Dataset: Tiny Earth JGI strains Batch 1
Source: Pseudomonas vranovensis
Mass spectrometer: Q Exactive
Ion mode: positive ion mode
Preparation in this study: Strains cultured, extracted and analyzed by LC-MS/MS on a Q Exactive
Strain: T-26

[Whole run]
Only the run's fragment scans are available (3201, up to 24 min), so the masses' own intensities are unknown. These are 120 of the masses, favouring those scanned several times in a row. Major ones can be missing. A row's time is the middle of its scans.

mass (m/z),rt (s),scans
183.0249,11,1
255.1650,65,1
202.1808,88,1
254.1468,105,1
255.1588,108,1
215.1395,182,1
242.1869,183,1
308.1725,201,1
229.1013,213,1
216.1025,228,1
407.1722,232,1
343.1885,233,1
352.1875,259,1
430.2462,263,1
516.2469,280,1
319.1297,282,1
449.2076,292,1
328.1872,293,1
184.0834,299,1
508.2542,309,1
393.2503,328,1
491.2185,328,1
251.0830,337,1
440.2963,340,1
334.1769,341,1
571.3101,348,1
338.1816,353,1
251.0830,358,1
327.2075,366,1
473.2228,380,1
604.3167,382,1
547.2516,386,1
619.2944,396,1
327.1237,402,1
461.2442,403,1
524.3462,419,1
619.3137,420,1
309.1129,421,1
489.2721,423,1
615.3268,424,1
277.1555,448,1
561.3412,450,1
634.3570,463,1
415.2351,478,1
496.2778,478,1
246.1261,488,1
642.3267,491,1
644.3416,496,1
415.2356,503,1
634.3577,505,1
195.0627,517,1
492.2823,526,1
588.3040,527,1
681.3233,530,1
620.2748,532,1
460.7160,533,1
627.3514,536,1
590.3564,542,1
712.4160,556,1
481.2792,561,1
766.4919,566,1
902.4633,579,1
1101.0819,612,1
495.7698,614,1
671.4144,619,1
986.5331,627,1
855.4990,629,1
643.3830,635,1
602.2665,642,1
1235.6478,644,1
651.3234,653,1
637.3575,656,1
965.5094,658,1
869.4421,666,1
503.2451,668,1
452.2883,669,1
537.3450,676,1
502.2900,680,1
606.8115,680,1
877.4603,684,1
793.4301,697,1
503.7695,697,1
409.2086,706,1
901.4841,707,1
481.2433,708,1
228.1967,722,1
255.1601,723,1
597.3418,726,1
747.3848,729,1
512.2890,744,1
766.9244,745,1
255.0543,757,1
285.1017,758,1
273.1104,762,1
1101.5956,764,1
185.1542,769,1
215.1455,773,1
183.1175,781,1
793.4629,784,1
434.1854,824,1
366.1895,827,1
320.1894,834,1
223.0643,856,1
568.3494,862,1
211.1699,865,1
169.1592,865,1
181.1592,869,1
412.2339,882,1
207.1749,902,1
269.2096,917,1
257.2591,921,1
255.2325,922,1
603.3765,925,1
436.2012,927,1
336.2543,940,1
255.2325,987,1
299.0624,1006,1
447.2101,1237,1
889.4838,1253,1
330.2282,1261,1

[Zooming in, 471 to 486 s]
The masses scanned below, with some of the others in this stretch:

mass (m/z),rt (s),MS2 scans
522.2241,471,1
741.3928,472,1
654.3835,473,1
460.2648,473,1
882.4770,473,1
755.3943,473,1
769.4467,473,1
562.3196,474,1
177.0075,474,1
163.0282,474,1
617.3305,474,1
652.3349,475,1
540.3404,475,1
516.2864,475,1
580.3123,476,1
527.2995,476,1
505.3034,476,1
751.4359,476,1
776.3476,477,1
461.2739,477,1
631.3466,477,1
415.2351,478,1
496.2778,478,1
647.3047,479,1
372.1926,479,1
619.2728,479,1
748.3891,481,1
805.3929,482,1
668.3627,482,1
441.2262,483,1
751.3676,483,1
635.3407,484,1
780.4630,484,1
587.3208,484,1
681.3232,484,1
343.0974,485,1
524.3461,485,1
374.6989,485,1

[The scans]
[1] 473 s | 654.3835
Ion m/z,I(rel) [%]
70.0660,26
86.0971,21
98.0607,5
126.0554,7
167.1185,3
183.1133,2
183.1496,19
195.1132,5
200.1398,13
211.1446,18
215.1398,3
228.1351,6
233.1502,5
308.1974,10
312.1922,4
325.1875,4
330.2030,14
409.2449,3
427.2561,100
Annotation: Tentatively CCC(C)C(NC(=O)C(N)CC(N)=O)C(=O)N1CCCC1C(=O)N1CCCC1C(=O)NC(CC(C)C)C(=O)NC(C(=O)O)C(C)O or a related isomer (C30H51N7O9, [M+H]+). Likely class: Polypeptides.
Peaks: 70.0660 C4H8N+; 86.0971 C5H12N+; 98.0607 C5H8NO+; 126.0554 C6H8NO2+; 183.1496 C10H19N2O+; 195.1132 C10H15N2O2+; 200.1398 C9H18N3O2+; 211.1446 C11H19N2O2+; 228.1351 C10H18N3O3+; 233.1502 C10H21N2O4+; 308.1974 C16H26N3O3+; 312.1922 C15H26N3O4+; 330.2030 C15H28N3O5+; 427.2561 C20H35N4O6+

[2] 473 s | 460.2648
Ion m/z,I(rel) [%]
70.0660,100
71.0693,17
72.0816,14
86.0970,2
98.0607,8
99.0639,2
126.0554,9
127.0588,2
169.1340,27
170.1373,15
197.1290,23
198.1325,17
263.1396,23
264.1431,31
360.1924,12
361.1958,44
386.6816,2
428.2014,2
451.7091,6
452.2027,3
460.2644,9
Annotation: C24H35N4O5+; most likely C24H34N4O5 as [M+H]+. No structure assigned. What was isolated is the M+1 isotope of that ion.

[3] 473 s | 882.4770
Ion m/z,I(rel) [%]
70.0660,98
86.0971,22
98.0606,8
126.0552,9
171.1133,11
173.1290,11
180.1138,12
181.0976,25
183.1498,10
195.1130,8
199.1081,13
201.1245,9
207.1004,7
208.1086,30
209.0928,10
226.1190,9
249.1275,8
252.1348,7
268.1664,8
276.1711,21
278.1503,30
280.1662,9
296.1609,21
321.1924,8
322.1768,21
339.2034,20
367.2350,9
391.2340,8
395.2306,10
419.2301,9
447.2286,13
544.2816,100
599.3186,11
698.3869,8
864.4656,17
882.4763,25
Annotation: Neutral losses: H2O to 864.4656. By mass alone: 173.1290 C8H17N2O2+, 171.1133 C8H15N2O2+, 126.0552 C6H8NO2+, 98.0606 C5H8NO+, 86.0971 C5H12N+.

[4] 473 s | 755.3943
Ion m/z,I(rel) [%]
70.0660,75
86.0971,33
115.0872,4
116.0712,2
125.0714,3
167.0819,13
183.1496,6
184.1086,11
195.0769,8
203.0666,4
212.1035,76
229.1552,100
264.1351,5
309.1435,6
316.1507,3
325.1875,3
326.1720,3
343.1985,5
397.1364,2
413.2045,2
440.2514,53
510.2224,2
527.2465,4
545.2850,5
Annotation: C33H55N8O12+; most likely C33H54N8O12 as [M+H]+. No structure assigned.
Peaks: 70.0660 C4H8N+; 86.0971 C5H12N+; 167.0819 C8H11N2O2+; 183.1496 C10H19N2O+; 184.1086 C8H14N3O2+; 195.0769 C9H11N2O3+; 212.1035 C9H14N3O3+; 229.1552 C11H21N2O3+; 264.1351 C13H18N3O3+; 309.1435 C11H17N8O3+; 527.2465 C22H35N6O9+

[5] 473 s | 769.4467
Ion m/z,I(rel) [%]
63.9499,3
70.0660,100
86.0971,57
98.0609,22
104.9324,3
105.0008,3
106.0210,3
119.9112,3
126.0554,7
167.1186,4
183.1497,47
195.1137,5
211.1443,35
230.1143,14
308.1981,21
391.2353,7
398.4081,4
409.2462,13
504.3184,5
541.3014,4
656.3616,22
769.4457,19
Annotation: Best ion formula, uncertain: C35H61N8O11+. This ion alone may not settle the call.
Peaks: 70.0660 C4H8N+; 86.0971 C5H12N+; 98.0609 C5H8NO+; 126.0554 C6H8NO2+; 183.1497 C10H19N2O+; 195.1137 C10H15N2O2+; 211.1443 C11H19N2O2+; 230.1143 C9H16N3O4+; 308.1981 C16H26N3O3+; 391.2353 C20H31N4O4+; 769.4457 precursor

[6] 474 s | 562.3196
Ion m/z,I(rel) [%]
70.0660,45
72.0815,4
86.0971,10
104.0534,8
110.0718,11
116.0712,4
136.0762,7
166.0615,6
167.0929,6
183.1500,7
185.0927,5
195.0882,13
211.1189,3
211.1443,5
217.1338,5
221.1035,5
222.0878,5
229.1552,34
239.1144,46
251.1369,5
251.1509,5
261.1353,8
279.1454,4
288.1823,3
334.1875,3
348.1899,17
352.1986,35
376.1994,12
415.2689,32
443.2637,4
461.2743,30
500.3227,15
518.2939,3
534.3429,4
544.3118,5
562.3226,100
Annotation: By mass alone: 167.0929 C7H11N4O+, 136.0762 C8H10NO+, 116.0712 C5H10NO2+, 110.0718 C5H8N3+, 86.0971 C5H12N+.

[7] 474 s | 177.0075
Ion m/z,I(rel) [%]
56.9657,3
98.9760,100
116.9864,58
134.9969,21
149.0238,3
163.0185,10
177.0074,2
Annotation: Likely calcium adduct ion: CaC4H9O5+.

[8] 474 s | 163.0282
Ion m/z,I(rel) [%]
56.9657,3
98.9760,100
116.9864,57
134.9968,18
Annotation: Reads as inorganic or metal-containing ion.

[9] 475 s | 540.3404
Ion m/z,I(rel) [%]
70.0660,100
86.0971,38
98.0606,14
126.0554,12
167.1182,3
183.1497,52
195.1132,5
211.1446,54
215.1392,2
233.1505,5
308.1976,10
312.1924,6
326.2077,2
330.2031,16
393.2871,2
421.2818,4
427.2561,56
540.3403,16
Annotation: Tentatively CCC(C)C(N)C(=O)N1CCCC1C(=O)N1CCCC1C(=O)NC(CC(C)C)C(=O)NC(C(=O)O)C(C)O or a related isomer (C26H45N5O7, [M+H]+). Likely class: Polypeptides.
Ranked candidates for C26H45N5O7 [M+H]+: CCC(C)C(N)C(=O)N1CCCC1C(=O)N1CCCC1C(=O)NC(CC(C)C)C(=O)NC(C(=O)O)C(C)O, p=28%; CCC(C)C(N)C(=O)N1CCCC1C(=O)N1CCCC1C(=O)NC(C(=O)NC(C(=O)O)C(C)O)C(C)CC (in silico), p=3%; CC(C)CC(N)C(=O)N1CCCC1C(=O)N1CCCC1C(=O)NC(CC(C)C)C(=O)NC(C(=O)O)C(C)O (in silico), p=3%; something else, p=66%
Peaks: 70.0660 C4H8N+; 86.0971 C5H12N+; 98.0606 C5H8NO+; 126.0554 C6H8NO2+; 183.1497 C10H19N2O+; 195.1132 C10H15N2O2+; 211.1446 C11H19N2O2+; 233.1505 C10H21N2O4+; 308.1976 C16H26N3O3+; 312.1924 C15H26N3O4+; 330.2031 C15H28N3O5+; 421.2818 C22H37N4O4+; 427.2561 C20H35N4O6+; 540.3403 precursor

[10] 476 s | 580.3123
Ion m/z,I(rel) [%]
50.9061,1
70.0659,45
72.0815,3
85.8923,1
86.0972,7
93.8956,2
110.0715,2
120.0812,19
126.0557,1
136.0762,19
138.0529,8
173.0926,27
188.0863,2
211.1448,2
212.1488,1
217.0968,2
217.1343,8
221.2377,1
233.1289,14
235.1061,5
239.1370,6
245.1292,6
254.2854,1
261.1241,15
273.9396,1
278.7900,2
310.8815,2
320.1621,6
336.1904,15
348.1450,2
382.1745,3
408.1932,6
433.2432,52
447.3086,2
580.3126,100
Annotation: C29H43N5NaO6+; most likely C29H43N5O6 as [M+Na]+. No structure assigned.
Ranked candidates for C29H43N5O6 [M+Na]+: CC(C)C(N)C(=O)NC(C(=O)N1CCCC1C(=O)N1CCCC1C(=O)NC(Cc1ccccc1)C(=O)O)C(C)C, p=32%; something else, p=68%
Peaks: 70.0659 C4H8N+; 72.0815 C4H10N+; 86.0972 C5H12N+; 120.0812 C8H10N+; 136.0762 C8H10NO+; 138.0529 C5H9NNaO2+; 173.0926 C7H13N2O3+; 217.1343 C13H17N2O+; 233.1289 C13H17N2O2+; 235.1061 C10H16N2NaO3+; 239.1370 C10H20N2NaO3+; 245.1292 C14H17N2O2+; 261.1241 C14H17N2O3+; 320.1621 C16H22N3O4+; 336.1904 C15H27N3NaO4+; 408.1932 C23H26N3O4+; 433.2432 C20H34N4NaO5+; 580.3126 precursor

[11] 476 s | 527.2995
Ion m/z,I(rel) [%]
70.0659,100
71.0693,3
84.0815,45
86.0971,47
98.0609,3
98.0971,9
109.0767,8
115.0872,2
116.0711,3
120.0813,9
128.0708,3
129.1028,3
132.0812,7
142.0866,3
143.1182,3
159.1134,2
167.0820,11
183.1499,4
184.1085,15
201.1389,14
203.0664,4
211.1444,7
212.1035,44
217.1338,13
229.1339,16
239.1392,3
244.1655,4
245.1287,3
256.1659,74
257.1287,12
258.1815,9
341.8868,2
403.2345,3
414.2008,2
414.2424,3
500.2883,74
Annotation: Neutral losses: HCN to 500.2883. By mass alone: 167.0820 C8H11N2O2+, 132.0812 C9H10N+, 120.0813 C8H10N+, 109.0767 C6H9N2+, 98.0971 C6H12N+, 86.0971 C5H12N+, 84.0815 C5H10N+.

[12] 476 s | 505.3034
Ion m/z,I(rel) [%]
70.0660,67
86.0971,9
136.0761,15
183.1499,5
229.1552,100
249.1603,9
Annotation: Tentatively CCC(C)C(NC(=O)C1CCCN1C(=O)C(NC(=O)C(N)Cc1ccc(O)cc1)C(C)CC)C(=O)O or a related isomer (C26H40N4O6, [M+H]+).
Peaks: 70.0660 C4H8N+; 86.0971 C5H12N+; 136.0761 C8H10NO+; 183.1499 C10H19N2O+; 229.1552 C11H21N2O3+; 249.1603 C14H21N2O2+

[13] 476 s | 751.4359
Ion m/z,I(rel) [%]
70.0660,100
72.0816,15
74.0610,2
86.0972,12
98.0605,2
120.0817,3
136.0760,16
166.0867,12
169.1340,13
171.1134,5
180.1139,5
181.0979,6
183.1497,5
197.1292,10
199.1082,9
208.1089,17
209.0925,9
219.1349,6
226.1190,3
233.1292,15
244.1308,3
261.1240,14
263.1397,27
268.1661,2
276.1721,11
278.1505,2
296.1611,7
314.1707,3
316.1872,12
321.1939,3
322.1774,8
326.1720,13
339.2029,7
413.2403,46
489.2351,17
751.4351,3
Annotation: C35H59N8O10+; most likely C35H58N8O10 as [M+H]+. No structure assigned. Likely class: Polypeptides.
Peaks: 70.0660 C4H8N+; 72.0816 C4H10N+; 86.0972 C5H12N+; 136.0760 C8H10NO+; 166.0867 C9H12NO2+; 169.1340 C9H17N2O+; 171.1134 C8H15N2O2+; 180.1139 C9H14N3O+; 181.0979 C9H13N2O2+; 183.1497 C10H19N2O+; 197.1292 C10H17N2O2+; 199.1082 C9H15N2O3+; 208.1089 C10H14N3O2+; 209.0925 C10H13N2O3+; 219.1349 C9H19N2O4+; 233.1292 C13H17N2O2+; 261.1240 C14H17N2O3+; 263.1397 C14H19N2O3+; 276.1721 C15H22N3O2+; 296.1611 C14H22N3O4+; 316.1872 C14H26N3O5+; 322.1774 C16H24N3O4+; 326.1720 C15H24N3O5+; 339.2029 C15H31O8+; 751.4351 precursor

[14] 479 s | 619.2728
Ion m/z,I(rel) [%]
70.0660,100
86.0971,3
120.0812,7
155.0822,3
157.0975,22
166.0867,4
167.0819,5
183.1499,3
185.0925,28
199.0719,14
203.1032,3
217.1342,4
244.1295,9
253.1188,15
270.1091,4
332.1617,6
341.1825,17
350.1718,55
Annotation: By mass alone: 157.0975 C7H13N2O2+, 120.0812 C8H10N+.

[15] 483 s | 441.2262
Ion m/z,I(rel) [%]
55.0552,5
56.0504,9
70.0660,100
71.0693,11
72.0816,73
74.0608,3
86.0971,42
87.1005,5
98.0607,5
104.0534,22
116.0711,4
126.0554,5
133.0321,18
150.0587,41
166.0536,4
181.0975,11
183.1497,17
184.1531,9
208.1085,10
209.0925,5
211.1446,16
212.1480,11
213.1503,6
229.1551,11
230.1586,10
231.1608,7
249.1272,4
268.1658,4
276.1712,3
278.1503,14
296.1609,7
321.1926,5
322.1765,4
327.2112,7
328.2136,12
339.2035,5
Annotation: By mass alone: 126.0554 C6H8NO2+, 98.0607 C5H8NO+, 86.0971 C5H12N+.

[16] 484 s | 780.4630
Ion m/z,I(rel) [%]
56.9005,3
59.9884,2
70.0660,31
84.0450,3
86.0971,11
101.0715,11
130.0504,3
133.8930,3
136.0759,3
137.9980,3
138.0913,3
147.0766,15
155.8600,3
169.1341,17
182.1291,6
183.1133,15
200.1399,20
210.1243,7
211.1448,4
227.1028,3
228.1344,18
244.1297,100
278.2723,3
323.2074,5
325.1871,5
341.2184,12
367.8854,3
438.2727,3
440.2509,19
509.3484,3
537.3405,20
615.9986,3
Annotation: By mass alone: 169.1341 C9H17N2O+, 147.0766 C5H11N2O3+, 101.0715 C4H9N2O+, 86.0971 C5H12N+.

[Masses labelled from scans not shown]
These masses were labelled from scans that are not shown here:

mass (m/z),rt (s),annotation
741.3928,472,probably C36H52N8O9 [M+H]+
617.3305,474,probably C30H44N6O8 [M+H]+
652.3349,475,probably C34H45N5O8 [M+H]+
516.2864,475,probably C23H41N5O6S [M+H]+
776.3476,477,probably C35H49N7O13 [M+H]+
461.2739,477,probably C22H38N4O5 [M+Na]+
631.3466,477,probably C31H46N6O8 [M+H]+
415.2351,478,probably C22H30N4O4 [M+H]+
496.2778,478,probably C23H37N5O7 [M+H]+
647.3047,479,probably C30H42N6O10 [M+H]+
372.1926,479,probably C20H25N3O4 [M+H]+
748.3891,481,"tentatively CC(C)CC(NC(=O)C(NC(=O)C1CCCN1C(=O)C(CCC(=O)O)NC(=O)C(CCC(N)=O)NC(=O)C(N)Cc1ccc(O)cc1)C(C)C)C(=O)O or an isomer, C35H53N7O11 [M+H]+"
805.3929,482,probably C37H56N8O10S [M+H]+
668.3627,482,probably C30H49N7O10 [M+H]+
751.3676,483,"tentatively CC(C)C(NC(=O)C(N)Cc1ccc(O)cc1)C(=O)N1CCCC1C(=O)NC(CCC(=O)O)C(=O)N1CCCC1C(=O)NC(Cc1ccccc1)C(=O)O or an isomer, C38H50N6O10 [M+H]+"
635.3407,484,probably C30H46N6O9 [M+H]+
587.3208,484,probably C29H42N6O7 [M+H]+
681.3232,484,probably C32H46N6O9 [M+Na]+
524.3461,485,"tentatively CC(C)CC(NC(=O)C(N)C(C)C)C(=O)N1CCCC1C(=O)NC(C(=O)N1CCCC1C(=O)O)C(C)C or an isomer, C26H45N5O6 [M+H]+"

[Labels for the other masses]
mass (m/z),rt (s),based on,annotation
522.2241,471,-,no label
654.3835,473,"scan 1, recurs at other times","tentatively CCC(C)C(NC(=O)C(N)CC(N)=O)C(=O)N1CCCC1C(=O)N1CCCC1C(=O)NC(CC(C)C)C(=O)NC(C(=O)O)C(C)O or an isomer, C30H51N7O9 [M+H]+ (perhaps background, or a peak's tail)"
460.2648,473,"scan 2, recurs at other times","perhaps an isotope peak of C24H35N4O5+ (perhaps background, or a peak's tail)"
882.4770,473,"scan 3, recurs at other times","no label (perhaps background, or a peak's tail)"
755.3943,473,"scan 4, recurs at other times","probably C33H54N8O12 [M+H]+ (perhaps background, or a peak's tail)"
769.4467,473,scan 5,tentatively C35H61N8O11+
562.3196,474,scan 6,no label
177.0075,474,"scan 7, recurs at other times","probably a calcium adduct ion (perhaps background, or a peak's tail)"
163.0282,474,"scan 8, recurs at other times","probably an inorganic or metal-containing ion (perhaps background, or a peak's tail)"
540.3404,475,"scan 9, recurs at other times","tentatively CCC(C)C(N)C(=O)N1CCCC1C(=O)N1CCCC1C(=O)NC(CC(C)C)C(=O)NC(C(=O)O)C(C)O or an isomer, C26H45N5O7 [M+H]+ (perhaps background, or a peak's tail)"
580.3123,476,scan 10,probably C29H43N5O6 [M+Na]+
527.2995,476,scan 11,no label
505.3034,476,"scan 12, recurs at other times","tentatively CCC(C)C(NC(=O)C1CCCN1C(=O)C(NC(=O)C(N)Cc1ccc(O)cc1)C(C)CC)C(=O)O or an isomer, C26H40N4O6 [M+H]+ (perhaps background, or a peak's tail)"
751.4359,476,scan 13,probably C35H58N8O10 [M+H]+
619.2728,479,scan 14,no label
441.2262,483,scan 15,no label
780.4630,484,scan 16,no label
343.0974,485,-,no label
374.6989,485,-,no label